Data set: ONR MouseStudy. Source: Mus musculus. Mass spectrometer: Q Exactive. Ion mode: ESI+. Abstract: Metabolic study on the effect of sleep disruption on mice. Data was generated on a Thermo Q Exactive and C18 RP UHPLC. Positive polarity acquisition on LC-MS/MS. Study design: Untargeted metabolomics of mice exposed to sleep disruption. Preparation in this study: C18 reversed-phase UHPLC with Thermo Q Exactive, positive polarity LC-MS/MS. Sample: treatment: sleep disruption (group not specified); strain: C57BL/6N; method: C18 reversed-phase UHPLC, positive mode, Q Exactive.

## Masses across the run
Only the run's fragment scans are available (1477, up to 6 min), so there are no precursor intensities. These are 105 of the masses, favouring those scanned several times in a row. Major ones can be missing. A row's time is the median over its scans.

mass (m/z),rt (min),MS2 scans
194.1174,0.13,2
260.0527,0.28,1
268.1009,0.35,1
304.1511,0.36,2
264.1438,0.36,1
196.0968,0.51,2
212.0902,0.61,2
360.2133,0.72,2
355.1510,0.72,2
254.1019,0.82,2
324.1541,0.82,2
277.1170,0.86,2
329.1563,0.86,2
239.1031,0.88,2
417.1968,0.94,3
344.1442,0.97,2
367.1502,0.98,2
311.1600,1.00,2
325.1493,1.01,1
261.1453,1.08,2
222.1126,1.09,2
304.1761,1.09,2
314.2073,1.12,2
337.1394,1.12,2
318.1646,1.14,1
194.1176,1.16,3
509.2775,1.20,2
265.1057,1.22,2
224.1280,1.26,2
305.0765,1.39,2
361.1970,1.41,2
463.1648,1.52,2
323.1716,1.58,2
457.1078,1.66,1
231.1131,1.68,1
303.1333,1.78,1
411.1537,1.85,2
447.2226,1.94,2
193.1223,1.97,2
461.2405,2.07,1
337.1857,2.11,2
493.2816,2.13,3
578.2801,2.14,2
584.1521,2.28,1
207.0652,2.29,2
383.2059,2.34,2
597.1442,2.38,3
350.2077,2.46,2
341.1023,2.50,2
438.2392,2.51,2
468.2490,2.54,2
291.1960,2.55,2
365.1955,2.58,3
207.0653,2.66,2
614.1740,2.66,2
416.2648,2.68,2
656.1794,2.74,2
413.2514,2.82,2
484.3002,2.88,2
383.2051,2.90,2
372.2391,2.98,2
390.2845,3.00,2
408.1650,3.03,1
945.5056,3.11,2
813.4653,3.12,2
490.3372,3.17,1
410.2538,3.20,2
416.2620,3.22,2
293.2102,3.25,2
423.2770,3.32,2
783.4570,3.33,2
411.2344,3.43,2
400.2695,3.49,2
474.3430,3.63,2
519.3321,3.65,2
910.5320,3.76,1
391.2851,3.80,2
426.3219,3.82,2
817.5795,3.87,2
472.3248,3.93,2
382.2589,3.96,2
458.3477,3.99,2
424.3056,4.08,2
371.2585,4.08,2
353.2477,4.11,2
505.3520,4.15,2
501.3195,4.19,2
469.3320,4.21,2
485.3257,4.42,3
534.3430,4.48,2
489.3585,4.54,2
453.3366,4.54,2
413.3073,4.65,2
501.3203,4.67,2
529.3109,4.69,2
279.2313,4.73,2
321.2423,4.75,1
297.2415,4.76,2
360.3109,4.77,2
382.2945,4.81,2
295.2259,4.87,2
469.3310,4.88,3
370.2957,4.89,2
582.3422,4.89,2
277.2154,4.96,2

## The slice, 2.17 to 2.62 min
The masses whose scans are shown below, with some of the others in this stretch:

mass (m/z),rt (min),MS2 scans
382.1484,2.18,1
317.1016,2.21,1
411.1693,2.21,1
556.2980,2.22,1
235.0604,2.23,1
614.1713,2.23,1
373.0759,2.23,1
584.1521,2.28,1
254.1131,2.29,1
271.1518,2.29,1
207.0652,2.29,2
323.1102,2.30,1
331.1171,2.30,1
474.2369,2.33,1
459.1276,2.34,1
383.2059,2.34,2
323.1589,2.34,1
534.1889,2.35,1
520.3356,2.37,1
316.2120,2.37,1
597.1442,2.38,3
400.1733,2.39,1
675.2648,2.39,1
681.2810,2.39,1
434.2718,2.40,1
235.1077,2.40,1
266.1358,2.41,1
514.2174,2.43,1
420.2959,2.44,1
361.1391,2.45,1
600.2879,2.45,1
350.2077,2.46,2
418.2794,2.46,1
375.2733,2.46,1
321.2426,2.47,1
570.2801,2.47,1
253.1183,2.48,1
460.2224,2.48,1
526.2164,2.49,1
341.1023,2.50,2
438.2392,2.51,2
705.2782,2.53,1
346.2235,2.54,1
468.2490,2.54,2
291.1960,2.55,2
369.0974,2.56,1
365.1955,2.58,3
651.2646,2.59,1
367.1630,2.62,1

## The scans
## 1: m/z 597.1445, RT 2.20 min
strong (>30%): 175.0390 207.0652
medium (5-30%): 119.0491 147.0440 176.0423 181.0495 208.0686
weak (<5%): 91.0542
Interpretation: Best ion formula, uncertain: C26H29O16+. Class: Organooxygen compounds.
Fragment ions: 207.0652 C11H11O4+; 181.0495 C9H9O4+; 175.0390 C10H7O3+; 147.0440 C9H7O2+; 119.0491 C8H7O+; 91.0542 C7H7+

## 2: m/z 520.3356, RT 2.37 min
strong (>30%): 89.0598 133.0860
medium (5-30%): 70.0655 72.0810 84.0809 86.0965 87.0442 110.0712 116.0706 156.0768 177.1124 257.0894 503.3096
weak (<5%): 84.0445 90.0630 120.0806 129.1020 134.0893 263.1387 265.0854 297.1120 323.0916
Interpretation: Ion formula C22H50NO12+; adduct and structure open. Class: Organooxygen compounds.
Fragment ions: 503.3096 C22H47O12+ (NH3 lost); 177.1124 C8H17O4+; 133.0860 C6H13O3+; 89.0598 C4H9O2+; 87.0442 C4H7O2+

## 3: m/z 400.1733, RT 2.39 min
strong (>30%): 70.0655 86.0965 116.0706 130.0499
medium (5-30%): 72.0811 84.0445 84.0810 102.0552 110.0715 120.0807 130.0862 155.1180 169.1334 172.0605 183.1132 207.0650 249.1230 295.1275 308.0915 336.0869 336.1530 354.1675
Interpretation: Best ion formula, uncertain: C17H26N3O8+.
Fragment ions: 354.1675 C16H24N3O6+ (CH2O2 lost); 295.1275 C14H19N2O5+ (C3H7NO3 lost); 249.1230 C13H17N2O3+ (C4H9NO5 lost); 207.0650 C11H11O4+ (C6H15N3O4 lost); 183.1132 C9H15N2O2+; 172.0605 C7H10NO4+; 169.1334 C9H17N2O+; 155.1180 C8H15N2O+; 130.0862 C6H12NO2+; 130.0499 C5H8NO3+; 120.0807 C8H10N+; 116.0706 C5H10NO2+; 110.0715 C5H8N3+; 102.0552 C4H8NO2+; 86.0965 C5H12N+; 84.0810 C5H10N+; 84.0445 C4H6NO+; 72.0811 C4H10N+; 70.0655 C4H8N+

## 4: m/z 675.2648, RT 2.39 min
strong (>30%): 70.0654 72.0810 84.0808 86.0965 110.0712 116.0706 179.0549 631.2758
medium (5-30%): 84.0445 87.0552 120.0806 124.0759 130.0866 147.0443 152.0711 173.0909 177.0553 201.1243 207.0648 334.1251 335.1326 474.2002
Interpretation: Losses from the precursor: CO2 to 631.2758. By mass alone: 152.0711 C8H10NO2+, 130.0866 C6H12NO2+, 120.0806 C8H10N+, 116.0706 C5H10NO2+, 87.0552 C3H7N2O+, 86.0965 C5H12N+, 84.0808 C5H10N+, 84.0445 C4H6NO+, 72.0810 C4H10N+, 70.0654 C4H8N+. Commonly read as 120.0806 (phenylalanine immonium), 86.0965 (leucine or isoleucine immonium), 84.0808 (lysine or pipecolate immonium), though other structures fit.

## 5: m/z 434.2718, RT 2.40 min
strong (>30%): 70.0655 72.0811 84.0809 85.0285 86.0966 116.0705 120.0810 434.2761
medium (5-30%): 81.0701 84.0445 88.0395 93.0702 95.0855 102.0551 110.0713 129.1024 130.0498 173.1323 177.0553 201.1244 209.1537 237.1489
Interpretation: By mass alone: 173.1323 C13H17+, 130.0498 C5H8NO3+, 120.0810 C8H10N+, 116.0705 C5H10NO2+, 102.0551 C4H8NO2+, 95.0855 C7H11+, 93.0702 C7H9+, 88.0395 C3H6NO2+, 86.0966 C5H12N+, 85.0285 C4H5O2+, 84.0809 C5H10N+, 84.0445 C4H6NO+, 81.0701 C6H9+, 72.0811 C4H10N+, 70.0655 C4H8N+. Commonly read as 120.0810 (phenylalanine immonium), 86.0966 (leucine or isoleucine immonium), 84.0809 (lysine or pipecolate immonium), though other structures fit.

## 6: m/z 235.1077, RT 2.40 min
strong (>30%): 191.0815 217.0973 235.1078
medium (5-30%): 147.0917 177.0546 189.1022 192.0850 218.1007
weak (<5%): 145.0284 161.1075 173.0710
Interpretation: Ion formula C12H15N2O3+; adduct and structure open.
Fragment ions: 235.1078 C12H15N2O3+ (precursor); 217.0973 C12H13N2O2+ (H2O lost); 191.0815 C10H11N2O2+ (C2H4O lost); 189.1022 C11H13N2O+ (CH2O2 lost); 177.0546 C10H9O3+ (C2H6N2 lost); 173.0710 C10H9N2O+ (C2H6O2 lost); 161.1075 C10H13N2+ (C2H2O3 lost); 147.0917 C9H11N2+ (C3H4O3 lost); 145.0284 C9H5O2+ (C3H10N2O lost)

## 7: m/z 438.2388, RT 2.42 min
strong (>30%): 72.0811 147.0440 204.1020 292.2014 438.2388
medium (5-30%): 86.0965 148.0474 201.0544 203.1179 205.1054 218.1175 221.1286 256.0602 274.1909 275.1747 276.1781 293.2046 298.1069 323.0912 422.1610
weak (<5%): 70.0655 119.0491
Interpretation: [M+H]+ of C25H31N3O4. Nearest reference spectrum Dicoumaroyl Spermidine, O=C(C=Cc1ccc(O)cc1)NCCCCNCCCNC(=O)C=Cc1ccc(O)cc1; the fit is partial, so an isomer is as likely.
Fragment ions: 438.2388 C25H32N3O4+ (precursor); 292.2014 C16H26N3O2+ (C9H6O2 lost); 275.1747 C16H23N2O2+ (C9H9NO2 lost); 274.1909 C16H24N3O+ (C9H8O3 lost); 221.1286 C12H17N2O2+; 204.1020 C12H14NO2+; 203.1179 C12H15N2O+; 147.0440 C9H7O2+; 119.0491 C8H7O+; 72.0811 C4H10N+

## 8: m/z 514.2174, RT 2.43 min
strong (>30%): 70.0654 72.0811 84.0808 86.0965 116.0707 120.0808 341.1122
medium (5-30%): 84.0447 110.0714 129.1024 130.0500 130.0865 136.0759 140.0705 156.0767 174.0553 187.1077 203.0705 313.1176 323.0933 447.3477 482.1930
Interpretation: Losses from the precursor: CH4O to 482.1930. By mass alone: 130.0500 C5H8NO3+, 120.0808 C8H10N+, 116.0707 C5H10NO2+, 86.0965 C5H12N+, 84.0808 C5H10N+, 84.0447 C4H6NO+, 72.0811 C4H10N+, 70.0654 C4H8N+. Commonly read as 120.0808 (phenylalanine immonium), 86.0965 (leucine or isoleucine immonium), 84.0808 (lysine or pipecolate immonium), though other structures fit.

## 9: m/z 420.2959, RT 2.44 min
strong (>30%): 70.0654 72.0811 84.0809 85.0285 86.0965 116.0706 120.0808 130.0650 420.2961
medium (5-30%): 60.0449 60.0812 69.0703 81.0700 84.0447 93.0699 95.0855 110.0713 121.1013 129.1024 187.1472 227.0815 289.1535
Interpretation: By mass alone: 130.0650 C9H8N+, 121.1013 C9H13+, 120.0808 C8H10N+, 116.0706 C5H10NO2+, 95.0855 C7H11+, 93.0699 C7H9+, 86.0965 C5H12N+, 85.0285 C4H5O2+, 84.0809 C5H10N+, 84.0447 C4H6NO+, 81.0700 C6H9+, 72.0811 C4H10N+, 70.0654 C4H8N+, 69.0703 C5H9+, 60.0812 C3H10N+, 60.0449 C2H6NO+. Commonly read as 130.0650 (indole methylene), 120.0808 (phenylalanine immonium), 86.0965 (leucine or isoleucine immonium), though other structures fit.

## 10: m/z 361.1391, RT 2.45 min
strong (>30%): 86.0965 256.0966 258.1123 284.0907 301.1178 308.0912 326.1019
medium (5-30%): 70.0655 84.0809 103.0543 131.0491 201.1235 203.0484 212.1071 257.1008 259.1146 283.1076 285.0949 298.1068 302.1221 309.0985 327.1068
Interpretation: Best ion formula, uncertain: C18H21N2O6+. This spectrum alone may not be enough to confirm it.
Fragment ions: 326.1019 C18H16NO5+ (H2O + NH3 lost); 308.0912 C18H14NO4+ (2 H2O + NH3 lost); 301.1178 C16H17N2O4+ (C2H4O2 lost); 298.1068 C17H16NO4+ (CH5NO2 lost); 284.0907 C16H14NO4+ (C2H7NO2 lost); 283.1076 C16H15N2O3+ (C2H6O3 lost); 258.1123 C15H16NO3+ (C3H5NO3 lost); 256.0966 C15H14NO3+ (C3H7NO3 lost); 212.1071 C14H14NO+ (C4H7NO5 lost); 131.0491 C9H7O+; 103.0543 C8H7+; 86.0965 C5H12N+; 84.0809 C5H10N+; 70.0655 C4H8N+

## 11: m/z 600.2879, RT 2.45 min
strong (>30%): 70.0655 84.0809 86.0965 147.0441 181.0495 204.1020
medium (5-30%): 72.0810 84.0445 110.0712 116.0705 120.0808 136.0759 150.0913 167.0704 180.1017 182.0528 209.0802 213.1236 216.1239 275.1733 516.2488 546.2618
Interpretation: By mass alone: 120.0808 C8H10N+, 116.0705 C5H10NO2+, 86.0965 C5H12N+, 84.0809 C5H10N+, 84.0445 C4H6NO+, 72.0810 C4H10N+, 70.0655 C4H8N+. Commonly read as 86.0965 (leucine or isoleucine immonium), 84.0809 (lysine or pipecolate immonium), 70.0655 (proline immonium), though other structures fit.

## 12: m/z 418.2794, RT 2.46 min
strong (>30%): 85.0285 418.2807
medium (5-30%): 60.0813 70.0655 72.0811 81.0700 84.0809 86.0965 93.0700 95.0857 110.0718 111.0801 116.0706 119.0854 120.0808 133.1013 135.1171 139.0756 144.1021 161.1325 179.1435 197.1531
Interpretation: C21H40NO7+; most likely C21H39NO7 as [M+H]+. No structure assigned. A better scan would help confirm this.
Fragment ions: 418.2807 C21H40NO7+ (precursor); 197.1531 C12H21O2+; 179.1435 C12H19O+; 161.1325 C12H17+; 144.1021 C7H14NO2+; 139.0756 C8H11O2+; 135.1171 C10H15+; 133.1013 C10H13+; 120.0808 C8H10N+; 119.0854 C9H11+; 116.0706 C5H10NO2+; 111.0801 C7H11O+; 95.0857 C7H11+; 93.0700 C7H9+; 86.0965 C5H12N+; 85.0285 C4H5O2+; 84.0809 C5H10N+; 81.0700 C6H9+; 72.0811 C4H10N+; 70.0655 C4H8N+; 60.0813 C3H10N+

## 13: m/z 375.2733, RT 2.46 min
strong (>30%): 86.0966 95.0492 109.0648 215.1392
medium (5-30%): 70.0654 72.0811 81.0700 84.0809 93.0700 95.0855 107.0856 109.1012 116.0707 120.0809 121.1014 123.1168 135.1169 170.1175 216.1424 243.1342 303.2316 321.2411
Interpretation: Losses from the precursor: 3 H2O to 321.2411. By mass alone: 135.1169 C10H15+, 123.1168 C9H15+, 121.1014 C9H13+, 120.0809 C8H10N+, 116.0707 C5H10NO2+, 109.1012 C8H13+, 107.0856 C8H11+, 95.0855 C7H11+, 93.0700 C7H9+, 86.0966 C5H12N+, 84.0809 C5H10N+, 81.0700 C6H9+, 72.0811 C4H10N+, 70.0654 C4H8N+. Commonly read as 120.0809 (phenylalanine immonium), 86.0966 (leucine or isoleucine immonium), 84.0809 (lysine or pipecolate immonium), though other structures fit.

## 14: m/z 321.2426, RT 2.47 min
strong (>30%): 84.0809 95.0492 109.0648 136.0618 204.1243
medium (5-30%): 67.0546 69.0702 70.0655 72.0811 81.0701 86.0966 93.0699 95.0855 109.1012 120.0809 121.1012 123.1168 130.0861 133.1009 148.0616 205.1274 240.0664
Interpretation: By mass alone: 133.1009 C10H13+, 123.1168 C9H15+, 121.1012 C9H13+, 120.0809 C8H10N+, 109.1012 C8H13+, 95.0855 C7H11+, 93.0699 C7H9+, 86.0966 C5H12N+, 84.0809 C5H10N+, 81.0701 C6H9+, 72.0811 C4H10N+, 70.0655 C4H8N+, 69.0702 C5H9+, 67.0546 C5H7+. Commonly read as 120.0809 (phenylalanine immonium), 86.0966 (leucine or isoleucine immonium), 84.0809 (lysine or pipecolate immonium), though other structures fit.

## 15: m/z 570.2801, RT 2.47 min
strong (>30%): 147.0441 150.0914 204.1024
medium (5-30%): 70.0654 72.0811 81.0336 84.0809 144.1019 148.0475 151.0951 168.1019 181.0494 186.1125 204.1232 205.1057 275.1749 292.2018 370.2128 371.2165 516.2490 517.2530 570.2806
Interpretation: C30H40N3O8+; most likely C30H39N3O8 as [M+H]+. No structure assigned.
Fragment ions: 570.2806 C30H40N3O8+ (precursor); 516.2490 C30H34N3O5+ (3 H2O lost); 370.2128 C21H28N3O3+; 292.2018 C16H26N3O2+; 275.1749 C16H23N2O2+; 204.1232 C9H18NO4+; 204.1024 C12H14NO2+; 186.1125 C9H16NO3+; 181.0494 C9H9O4+; 168.1019 C9H14NO2+; 150.0914 C9H12NO+; 147.0441 C9H7O2+; 144.1019 C7H14NO2+; 84.0809 C5H10N+; 81.0336 C5H5O+; 72.0811 C4H10N+; 70.0654 C4H8N+

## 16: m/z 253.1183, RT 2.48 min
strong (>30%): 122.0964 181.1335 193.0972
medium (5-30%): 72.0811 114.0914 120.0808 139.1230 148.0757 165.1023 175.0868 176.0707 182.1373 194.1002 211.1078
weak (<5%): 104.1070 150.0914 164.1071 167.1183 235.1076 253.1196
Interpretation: C12H17N2O4+; most likely C12H16N2O4 as [M+H]+. No structure assigned.
Fragment ions: 253.1196 C12H17N2O4+ (precursor); 235.1076 C12H15N2O3+ (H2O lost); 211.1078 C10H15N2O3+ (C2H2O lost); 193.0972 C10H13N2O2+ (C2H4O2 lost); 181.1335 C10H17N2O+ (C2O3 lost); 176.0707 C10H10NO2+ (C2H7NO2 lost); 175.0868 C10H11N2O+ (C2H6O3 lost); 165.1023 C9H13N2O+ (C3H4O3 lost); 150.0914 C9H12NO+ (C3H5NO3 lost); 148.0757 C9H10NO+ (C3H7NO3 lost); 139.1230 C8H15N2+ (C4H2O4 lost); 122.0964 C8H12N+ (C4H5NO4 lost); 120.0808 C8H10N+ (C4H7NO4 lost); 114.0914 C6H12NO+ (C6H5NO3 lost); 72.0811 C4H10N+ (C8H7NO4 lost)
Ranked candidates for C12H16N2O4 [M+H]+: CC(=O)NCCCCn1c(C=O)ccc1C(=O)O (in silico): 0.22; other: 0.78

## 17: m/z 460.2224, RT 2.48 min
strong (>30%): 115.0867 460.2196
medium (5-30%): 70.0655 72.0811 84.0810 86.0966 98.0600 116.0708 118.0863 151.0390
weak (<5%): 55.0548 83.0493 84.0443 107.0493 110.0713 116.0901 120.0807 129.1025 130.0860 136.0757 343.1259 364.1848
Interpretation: Elutes with scan 7, and together they fit one molecule, C25H31N3O4, as [M+H]+ there and [M+Na]+ here. The ion is then C25H31N3NaO4+.
Fragment ions: 460.2196 C25H31N3NaO4+ (precursor); 151.0390 C8H7O3+; 136.0757 C8H10NO+; 130.0860 C6H12NO2+; 129.1025 C6H13N2O+; 120.0807 C8H10N+; 118.0863 C5H12NO2+; 116.0708 C5H10NO2+; 115.0867 C5H11N2O+; 110.0713 C5H8N3+; 107.0493 C7H7O+; 98.0600 C5H8NO+; 86.0966 C5H12N+; 84.0810 C5H10N+; 84.0443 C4H6NO+; 83.0493 C5H7O+; 72.0811 C4H10N+; 70.0655 C4H8N+; 55.0548 C4H7+
Ranked candidates for C25H31N3O4 [M+Na]+: Dicoumaroyl Spermidine, O=C(C=Cc1ccc(O)cc1)NCCCCNCCCNC(=O)C=Cc1ccc(O)cc1: 0.10; O=C1CC(c2ccc(O)cc2)NCCCN(C(=O)C=Cc2ccc(O)cc2)CCCCN1: 0.09; Lunarine, O=C1CCC23C=CC(=O)NCCCCNCCCNC(=O)C=Cc4ccc(c2c4)OC3C1: 0.06; other: 0.75

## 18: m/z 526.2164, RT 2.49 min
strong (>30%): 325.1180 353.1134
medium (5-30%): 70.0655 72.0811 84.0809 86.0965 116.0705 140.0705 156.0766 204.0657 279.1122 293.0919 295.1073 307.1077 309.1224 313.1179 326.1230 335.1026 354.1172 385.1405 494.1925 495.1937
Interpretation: Best ion formula, uncertain: C27H32N3O8+.
Fragment ions: 494.1925 C26H28N3O7+ (CH4O lost); 385.1405 C20H21N2O6+ (C7H11NO2 lost); 353.1134 C19H17N2O5+ (C8H15NO3 lost); 335.1026 C19H15N2O4+ (C8H17NO4 lost); 325.1180 C18H17N2O4+; 313.1179 C17H17N2O4+; 309.1224 C18H17N2O3+; 307.1077 C18H15N2O3+; 295.1073 C17H15N2O3+; 293.0919 C17H13N2O3+; 279.1122 C17H15N2O2+; 204.0657 C11H10NO3+; 156.0766 C6H10N3O2+; 140.0705 C7H10NO2+; 116.0705 C5H10NO2+; 86.0965 C5H12N+; 84.0809 C5H10N+; 72.0811 C4H10N+; 70.0655 C4H8N+

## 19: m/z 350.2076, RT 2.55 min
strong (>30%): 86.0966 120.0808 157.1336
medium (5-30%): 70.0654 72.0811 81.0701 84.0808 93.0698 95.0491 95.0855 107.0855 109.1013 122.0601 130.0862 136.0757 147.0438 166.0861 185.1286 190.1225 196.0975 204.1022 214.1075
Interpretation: C18H28N3O4+; most likely C18H27N3O4 as [M+H]+. No structure assigned.
Fragment ions: 214.1075 C10H16NO4+ (C8H12N2 lost); 204.1022 C12H14NO2+ (C6H14N2O2 lost); 196.0975 C10H14NO3+ (C8H14N2O lost); 190.1225 C12H16NO+ (C6H12N2O3 lost); 185.1286 C9H17N2O2+ (C9H11NO2 lost); 166.0861 C9H12NO2+ (C9H16N2O2 lost); 157.1336 C8H17N2O+ (C10H11NO3 lost); 147.0438 C9H7O2+; 136.0757 C8H10NO+; 130.0862 C6H12NO2+; 122.0601 C7H8NO+; 120.0808 C8H10N+; 109.1013 C8H13+; 107.0855 C8H11+; 95.0855 C7H11+; 95.0491 C6H7O+; 93.0698 C7H9+; 86.0966 C5H12N+; 84.0808 C5H10N+; 81.0701 C6H9+; 72.0811 C4H10N+; 70.0654 C4H8N+
Ranked candidates for C18H27N3O4 [M+H]+: Ala-Ile-Phe, CCC(C)C(NC(=O)C(C)N)C(=O)NC(Cc1ccccc1)C(=O)O: 0.08; Leu-Ala-Phe, CC(C)CC(N)C(=O)NC(C)C(=O)NC(Cc1ccccc1)C(=O)O: 0.05; other: 0.87

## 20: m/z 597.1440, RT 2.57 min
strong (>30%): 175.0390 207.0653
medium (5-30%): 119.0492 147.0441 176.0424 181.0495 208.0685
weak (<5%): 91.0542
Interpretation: Best ion formula, uncertain: C26H29O16+. Class: Organooxygen compounds.
Fragment ions: 207.0653 C11H11O4+; 181.0495 C9H9O4+; 175.0390 C10H7O3+; 147.0441 C9H7O2+; 119.0492 C8H7O+; 91.0542 C7H7+

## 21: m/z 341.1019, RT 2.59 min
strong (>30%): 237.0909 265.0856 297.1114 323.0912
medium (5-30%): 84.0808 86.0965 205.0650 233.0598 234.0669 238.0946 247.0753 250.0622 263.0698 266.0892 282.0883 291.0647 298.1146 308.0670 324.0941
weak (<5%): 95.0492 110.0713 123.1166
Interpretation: C19H17O6+; most likely C19H16O6 as [M+H]+. No structure assigned.
Fragment ions: 323.0912 C19H15O5+ (H2O lost); 297.1114 C18H17O4+ (CO2 lost); 291.0647 C18H11O4+; 265.0856 C17H13O3+ (C2H4O3 lost); 263.0698 C17H11O3+ (C2H6O3 lost); 247.0753 C17H11O2+ (C2H6O4 lost); 237.0909 C16H13O2+ (C3H4O4 lost); 233.0598 C16H9O2+ (C3H8O4 lost); 205.0650 C15H9O+ (C4H8O5 lost); 95.0492 C6H7O+

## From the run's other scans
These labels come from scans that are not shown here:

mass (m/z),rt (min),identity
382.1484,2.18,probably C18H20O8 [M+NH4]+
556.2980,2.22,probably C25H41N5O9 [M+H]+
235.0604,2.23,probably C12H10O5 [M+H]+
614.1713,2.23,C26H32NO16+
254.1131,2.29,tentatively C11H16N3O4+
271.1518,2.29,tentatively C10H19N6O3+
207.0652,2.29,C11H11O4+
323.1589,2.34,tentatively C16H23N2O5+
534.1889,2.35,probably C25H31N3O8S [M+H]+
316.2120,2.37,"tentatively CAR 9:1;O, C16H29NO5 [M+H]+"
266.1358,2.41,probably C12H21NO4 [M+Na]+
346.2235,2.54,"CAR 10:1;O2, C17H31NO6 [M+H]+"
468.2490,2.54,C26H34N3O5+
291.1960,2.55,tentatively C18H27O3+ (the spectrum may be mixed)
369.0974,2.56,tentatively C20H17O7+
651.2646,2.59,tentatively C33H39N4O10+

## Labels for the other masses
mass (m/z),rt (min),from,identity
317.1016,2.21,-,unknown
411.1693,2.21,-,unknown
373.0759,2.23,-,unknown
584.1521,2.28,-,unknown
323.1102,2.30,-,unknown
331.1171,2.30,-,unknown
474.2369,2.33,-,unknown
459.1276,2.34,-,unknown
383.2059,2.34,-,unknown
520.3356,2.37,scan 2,C22H50NO12+
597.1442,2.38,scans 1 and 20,tentatively C26H29O16+
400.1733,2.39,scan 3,tentatively C17H26N3O8+
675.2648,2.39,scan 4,unknown
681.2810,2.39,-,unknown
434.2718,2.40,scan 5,unknown
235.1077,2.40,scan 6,C12H15N2O3+
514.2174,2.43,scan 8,unknown
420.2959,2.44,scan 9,unknown
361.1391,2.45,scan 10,tentatively C18H21N2O6+
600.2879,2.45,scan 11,unknown
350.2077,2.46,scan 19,probably C18H27N3O4 [M+H]+
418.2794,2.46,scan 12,probably C21H39NO7 [M+H]+
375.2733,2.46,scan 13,unknown
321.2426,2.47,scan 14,unknown
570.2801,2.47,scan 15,probably C30H39N3O8 [M+H]+
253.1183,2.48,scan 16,probably C12H16N2O4 [M+H]+
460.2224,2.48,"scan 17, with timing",probably [M+Na]+ of the molecule that gives 438.2392 (tentatively Dicoumaroyl Spermidine or an isomer)
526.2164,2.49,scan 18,tentatively C27H32N3O8+
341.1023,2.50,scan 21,probably C19H16O6 [M+H]+
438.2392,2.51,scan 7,"tentatively Dicoumaroyl Spermidine or an isomer, C25H31N3O4 [M+H]+"
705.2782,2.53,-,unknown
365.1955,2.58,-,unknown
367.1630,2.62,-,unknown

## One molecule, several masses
- At 2.51 min, 2 masses probably come from one molecule, tentatively Dicoumaroyl Spermidine or an isomer (C25H31N3O4): 438.2392 [M+H]+ and 460.2224 [M+Na]+.